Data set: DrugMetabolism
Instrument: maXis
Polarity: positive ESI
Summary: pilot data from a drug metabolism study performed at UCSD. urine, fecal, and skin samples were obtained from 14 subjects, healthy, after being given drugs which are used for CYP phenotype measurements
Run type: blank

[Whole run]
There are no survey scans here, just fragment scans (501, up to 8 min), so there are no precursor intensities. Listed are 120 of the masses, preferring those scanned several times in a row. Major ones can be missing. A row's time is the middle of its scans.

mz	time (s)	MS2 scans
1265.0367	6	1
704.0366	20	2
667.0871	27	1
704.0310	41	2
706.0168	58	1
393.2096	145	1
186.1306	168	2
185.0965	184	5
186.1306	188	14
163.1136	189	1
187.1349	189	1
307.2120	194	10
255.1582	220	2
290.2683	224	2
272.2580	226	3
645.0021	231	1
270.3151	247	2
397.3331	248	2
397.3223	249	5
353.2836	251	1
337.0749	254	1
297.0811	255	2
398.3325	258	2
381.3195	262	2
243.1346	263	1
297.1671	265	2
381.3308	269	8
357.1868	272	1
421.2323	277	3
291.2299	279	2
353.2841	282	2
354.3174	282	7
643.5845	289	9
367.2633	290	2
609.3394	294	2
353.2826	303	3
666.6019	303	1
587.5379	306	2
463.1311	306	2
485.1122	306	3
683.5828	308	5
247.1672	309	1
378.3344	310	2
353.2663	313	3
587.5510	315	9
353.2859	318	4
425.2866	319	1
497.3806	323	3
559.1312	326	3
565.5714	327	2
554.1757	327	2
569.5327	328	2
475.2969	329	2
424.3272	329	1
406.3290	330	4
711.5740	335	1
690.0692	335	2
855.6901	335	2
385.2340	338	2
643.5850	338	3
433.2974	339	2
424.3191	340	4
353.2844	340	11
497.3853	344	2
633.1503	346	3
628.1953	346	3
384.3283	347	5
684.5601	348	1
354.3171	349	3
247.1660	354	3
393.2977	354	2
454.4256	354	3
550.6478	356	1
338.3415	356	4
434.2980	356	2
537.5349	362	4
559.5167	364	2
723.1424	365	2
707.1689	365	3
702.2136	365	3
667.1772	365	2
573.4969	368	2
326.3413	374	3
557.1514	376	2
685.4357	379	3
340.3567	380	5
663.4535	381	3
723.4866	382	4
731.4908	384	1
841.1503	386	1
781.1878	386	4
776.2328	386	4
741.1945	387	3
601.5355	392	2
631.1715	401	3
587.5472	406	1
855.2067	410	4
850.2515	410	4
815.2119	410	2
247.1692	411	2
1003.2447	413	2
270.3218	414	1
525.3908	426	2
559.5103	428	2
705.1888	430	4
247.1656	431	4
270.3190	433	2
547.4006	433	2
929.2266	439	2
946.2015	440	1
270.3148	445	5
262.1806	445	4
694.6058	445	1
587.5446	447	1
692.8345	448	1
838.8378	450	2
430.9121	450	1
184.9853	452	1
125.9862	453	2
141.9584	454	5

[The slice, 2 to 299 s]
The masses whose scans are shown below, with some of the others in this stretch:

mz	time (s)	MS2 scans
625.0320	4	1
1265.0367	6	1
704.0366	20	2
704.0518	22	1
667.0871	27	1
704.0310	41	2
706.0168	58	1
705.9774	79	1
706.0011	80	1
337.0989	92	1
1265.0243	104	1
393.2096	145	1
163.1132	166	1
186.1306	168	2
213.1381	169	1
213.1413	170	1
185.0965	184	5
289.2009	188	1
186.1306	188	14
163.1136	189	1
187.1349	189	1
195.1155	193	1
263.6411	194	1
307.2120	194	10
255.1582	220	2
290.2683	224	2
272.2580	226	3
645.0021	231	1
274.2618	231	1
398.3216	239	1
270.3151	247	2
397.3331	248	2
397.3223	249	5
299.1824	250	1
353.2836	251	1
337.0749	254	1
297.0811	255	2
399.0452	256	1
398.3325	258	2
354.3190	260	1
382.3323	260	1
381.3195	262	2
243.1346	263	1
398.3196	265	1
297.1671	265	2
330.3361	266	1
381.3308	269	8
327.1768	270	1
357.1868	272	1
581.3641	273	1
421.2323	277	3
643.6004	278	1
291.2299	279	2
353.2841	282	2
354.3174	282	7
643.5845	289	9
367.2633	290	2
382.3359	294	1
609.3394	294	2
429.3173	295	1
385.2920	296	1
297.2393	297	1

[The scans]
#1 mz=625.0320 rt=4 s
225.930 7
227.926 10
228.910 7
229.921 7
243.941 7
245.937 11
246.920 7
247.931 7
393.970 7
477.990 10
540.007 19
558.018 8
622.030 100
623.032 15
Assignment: Reads as inorganic or metal-containing ion.

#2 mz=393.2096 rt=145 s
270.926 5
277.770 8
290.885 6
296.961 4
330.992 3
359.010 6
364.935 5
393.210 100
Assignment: Ion formula C16H34NaO9+; adduct and structure open. This ion alone may not settle the call.

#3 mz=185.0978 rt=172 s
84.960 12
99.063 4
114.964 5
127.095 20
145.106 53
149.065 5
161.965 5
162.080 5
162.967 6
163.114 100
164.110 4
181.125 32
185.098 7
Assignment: Ion formula probably C13H13O+. May be an in-source fragment. Some main peaks are unassigned, so the spectrum may be mixed.

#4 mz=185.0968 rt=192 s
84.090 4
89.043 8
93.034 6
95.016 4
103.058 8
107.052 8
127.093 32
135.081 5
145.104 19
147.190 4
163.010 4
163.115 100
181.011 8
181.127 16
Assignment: Ion formula probably C13H13O+. May be an in-source fragment. Some main peaks are unassigned, so the spectrum may be mixed.

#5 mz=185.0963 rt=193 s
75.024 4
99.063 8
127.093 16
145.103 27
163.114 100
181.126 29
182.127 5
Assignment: Ion formula probably C13H13O+. May be an in-source fragment. Some main peaks are unassigned, so the spectrum may be mixed.

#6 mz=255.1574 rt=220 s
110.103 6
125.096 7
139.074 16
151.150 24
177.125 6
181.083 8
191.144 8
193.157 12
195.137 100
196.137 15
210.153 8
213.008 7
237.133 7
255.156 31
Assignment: Ion formula probably C12H24NaO4+.
Assigned peaks:
m/z 255.156 C12H24NaO4+ precursor
m/z 193.157 C11H22NaO+ loss of CH2O3
m/z 181.083 C8H14NaO3+ loss of C4H10O
m/z 139.074 C8H11O2+
m/z 125.096 C8H13O+

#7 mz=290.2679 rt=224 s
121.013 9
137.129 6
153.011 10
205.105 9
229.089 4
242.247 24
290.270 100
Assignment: Ion formula probably C16H36NO3+. A better scan would help confirm this.

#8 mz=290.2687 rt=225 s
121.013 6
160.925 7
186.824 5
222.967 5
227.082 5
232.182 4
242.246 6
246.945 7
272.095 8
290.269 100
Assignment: Ion formula probably C16H36NO3+. A better scan would help confirm this.

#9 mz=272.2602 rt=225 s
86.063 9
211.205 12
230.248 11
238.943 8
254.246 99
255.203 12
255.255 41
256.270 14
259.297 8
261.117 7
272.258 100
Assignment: Ion formula C16H34NO2+; adduct and structure open. A better scan would help confirm this.
Assigned peaks:
m/z 272.258 C16H34NO2+ precursor
m/z 254.246 C16H32NO+ loss of H2O
m/z 230.248 C14H32NO+ loss of C2H2O
m/z 211.205 C14H27O+ loss of C2H7NO

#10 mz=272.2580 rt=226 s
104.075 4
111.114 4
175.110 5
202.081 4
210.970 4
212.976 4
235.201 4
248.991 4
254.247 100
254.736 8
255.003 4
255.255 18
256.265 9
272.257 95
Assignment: Ion formula C16H34NO2+; adduct and structure open. A better scan would help confirm this.
Assigned peaks:
m/z 272.257 C16H34NO2+ precursor
m/z 254.247 C16H32NO+ loss of H2O

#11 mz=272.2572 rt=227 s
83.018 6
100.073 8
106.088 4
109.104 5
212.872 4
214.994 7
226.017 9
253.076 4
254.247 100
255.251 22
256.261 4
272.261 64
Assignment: Tentative formulas, best first: C16H34NO2+, score 0.67. Top candidate: [M+H]+ of C16H33NO2. Mass differences fit H2O to 254.247.

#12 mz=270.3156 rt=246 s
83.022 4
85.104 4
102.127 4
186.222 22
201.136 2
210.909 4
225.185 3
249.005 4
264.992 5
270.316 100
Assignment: Ion formula C18H40N+; adduct and structure open.

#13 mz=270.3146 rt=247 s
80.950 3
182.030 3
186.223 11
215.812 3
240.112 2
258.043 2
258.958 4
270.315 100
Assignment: Ion formula probably C18H40N+.

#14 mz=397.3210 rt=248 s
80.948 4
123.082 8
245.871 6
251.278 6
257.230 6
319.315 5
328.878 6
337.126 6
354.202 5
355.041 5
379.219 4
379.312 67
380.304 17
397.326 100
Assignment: Tentative formulas, best first: C26H41N2O+, score 0.69. Top candidate: [M+H]+ of C26H40N2O. Mass differences fit H2O to 379.312.

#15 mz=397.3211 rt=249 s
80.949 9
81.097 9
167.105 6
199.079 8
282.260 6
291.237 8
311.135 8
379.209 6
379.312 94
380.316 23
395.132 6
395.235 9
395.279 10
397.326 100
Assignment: Tentative formulas, best first: C26H41N2O+, score 0.72. Top candidate: [M+H]+ of C26H40N2O.

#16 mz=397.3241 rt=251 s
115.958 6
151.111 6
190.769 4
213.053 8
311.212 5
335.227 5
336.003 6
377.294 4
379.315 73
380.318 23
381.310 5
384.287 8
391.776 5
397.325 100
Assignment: Tentative formulas, best first: C23H45N2OS+, score 0.22.

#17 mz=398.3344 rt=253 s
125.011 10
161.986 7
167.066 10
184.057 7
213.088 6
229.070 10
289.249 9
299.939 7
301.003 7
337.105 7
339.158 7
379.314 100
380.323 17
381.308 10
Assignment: Tentative formulas, best first: C22H44N3O3+, score 0.77. Top candidate: [M+H]+ of C22H43N3O3. If C22H44N3O3+: assigned product ions: 381.308 C22H41N2O3+, 380.323 C22H42N3O2+. Mass differences fit H2O to 380.323.

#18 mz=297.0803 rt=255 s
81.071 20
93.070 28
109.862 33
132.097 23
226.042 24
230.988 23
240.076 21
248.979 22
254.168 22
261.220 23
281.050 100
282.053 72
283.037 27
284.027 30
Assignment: Low-mass fragments fit 93.070 C7H9+, 81.071 C6H9+.

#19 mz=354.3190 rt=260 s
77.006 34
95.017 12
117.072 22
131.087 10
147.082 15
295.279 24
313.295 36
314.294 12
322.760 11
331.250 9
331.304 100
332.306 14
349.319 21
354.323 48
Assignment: Unknown.

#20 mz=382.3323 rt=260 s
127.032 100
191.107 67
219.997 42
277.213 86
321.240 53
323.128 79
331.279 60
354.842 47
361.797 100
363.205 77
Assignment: Ion formula probably C23H44NO3+. This ion alone may not settle the call.

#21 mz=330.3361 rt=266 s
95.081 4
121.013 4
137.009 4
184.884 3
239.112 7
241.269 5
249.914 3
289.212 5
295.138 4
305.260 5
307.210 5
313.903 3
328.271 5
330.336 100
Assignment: Ion formula probably C20H44NO2+. A better scan would help confirm this.

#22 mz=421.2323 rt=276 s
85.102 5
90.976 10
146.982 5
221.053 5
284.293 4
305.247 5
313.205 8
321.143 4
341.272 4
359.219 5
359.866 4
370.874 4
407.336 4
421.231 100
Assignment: Ion formula probably C18H39NaO7P+.

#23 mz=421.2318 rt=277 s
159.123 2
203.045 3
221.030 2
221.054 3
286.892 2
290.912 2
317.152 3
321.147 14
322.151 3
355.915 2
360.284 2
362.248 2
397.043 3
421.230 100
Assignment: Ion formula C18H39NaO7P+; adduct and structure open.

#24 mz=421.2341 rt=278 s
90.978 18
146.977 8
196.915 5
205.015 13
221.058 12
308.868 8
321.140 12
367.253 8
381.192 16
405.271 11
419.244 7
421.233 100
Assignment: [M+Na]+ of C18H39O7P; best candidate, uncertain: Tri(butoxyethyl)phosphate, CCCCOCCOP(=O)(OCCOCCCC)OCCOCCCC.

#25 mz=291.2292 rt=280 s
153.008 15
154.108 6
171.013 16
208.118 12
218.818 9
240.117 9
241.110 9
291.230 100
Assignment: Ion formula probably C17H32NaO2+. This ion alone may not settle the call.

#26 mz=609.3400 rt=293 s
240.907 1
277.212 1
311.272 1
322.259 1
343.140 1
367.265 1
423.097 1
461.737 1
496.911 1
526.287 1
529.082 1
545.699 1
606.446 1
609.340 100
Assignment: Ion formula C34H50NaO8+; adduct and structure open. This ion alone may not settle the call.

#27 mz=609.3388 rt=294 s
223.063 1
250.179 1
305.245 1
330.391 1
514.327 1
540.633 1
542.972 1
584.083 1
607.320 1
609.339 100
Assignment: Ion formula C34H50NaO8+; adduct and structure open. This ion alone may not settle the call.

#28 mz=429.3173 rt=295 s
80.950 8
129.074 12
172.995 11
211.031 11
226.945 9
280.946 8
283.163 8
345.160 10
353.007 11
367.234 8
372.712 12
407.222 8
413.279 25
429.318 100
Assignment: Ion formula probably C24H45O6+. A better scan would help confirm this.

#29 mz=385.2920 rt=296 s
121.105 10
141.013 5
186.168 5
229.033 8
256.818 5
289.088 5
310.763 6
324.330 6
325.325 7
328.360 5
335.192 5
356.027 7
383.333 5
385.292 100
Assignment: Ion formula C20H42NaO5+; adduct and structure open. This ion alone may not settle the call.

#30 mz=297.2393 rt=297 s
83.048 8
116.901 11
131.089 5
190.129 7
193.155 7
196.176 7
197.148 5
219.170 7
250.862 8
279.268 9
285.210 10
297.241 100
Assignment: Ion formula probably C18H33O3+. A better scan would help confirm this.

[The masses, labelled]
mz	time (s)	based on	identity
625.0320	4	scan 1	probably an inorganic or metal-containing ion
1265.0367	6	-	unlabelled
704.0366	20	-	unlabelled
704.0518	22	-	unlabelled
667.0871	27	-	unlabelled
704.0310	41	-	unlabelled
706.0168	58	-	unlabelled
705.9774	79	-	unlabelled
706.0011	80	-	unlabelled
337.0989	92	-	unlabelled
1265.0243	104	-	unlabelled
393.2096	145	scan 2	probably C16H34NaO9+
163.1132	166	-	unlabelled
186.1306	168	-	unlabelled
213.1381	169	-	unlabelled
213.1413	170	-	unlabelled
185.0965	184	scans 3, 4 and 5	tentatively C13H13O+ (the spectrum may be mixed)
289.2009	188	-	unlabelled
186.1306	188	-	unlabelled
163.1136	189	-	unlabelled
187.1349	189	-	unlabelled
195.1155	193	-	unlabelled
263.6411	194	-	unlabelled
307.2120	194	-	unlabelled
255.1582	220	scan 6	tentatively C12H24NaO4+
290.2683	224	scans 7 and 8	tentatively C16H36NO3+
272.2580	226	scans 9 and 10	probably C16H34NO2+
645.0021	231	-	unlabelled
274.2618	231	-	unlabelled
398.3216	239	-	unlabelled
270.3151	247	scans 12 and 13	probably C18H40N+
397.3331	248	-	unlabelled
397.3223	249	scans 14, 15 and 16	unlabelled
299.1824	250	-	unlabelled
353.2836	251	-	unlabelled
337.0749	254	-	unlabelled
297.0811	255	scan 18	unlabelled
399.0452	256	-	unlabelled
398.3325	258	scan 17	unlabelled
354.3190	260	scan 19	unlabelled
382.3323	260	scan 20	tentatively C23H44NO3+
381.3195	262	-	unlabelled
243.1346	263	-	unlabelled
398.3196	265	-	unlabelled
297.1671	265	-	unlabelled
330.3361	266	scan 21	tentatively C20H44NO2+
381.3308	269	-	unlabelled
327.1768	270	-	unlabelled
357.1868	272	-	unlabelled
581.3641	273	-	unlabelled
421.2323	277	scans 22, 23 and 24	tentatively Tri(butoxyethyl)phosphate, C18H39O7P [M+Na]+, usually a lab contaminant
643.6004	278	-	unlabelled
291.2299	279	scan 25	tentatively C17H32NaO2+
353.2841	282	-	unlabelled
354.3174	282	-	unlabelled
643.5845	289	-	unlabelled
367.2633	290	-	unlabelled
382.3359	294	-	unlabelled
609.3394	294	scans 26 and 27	probably C34H50NaO8+
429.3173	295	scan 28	tentatively C24H45O6+
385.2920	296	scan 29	probably C20H42NaO5+
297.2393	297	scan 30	tentatively C18H33O3+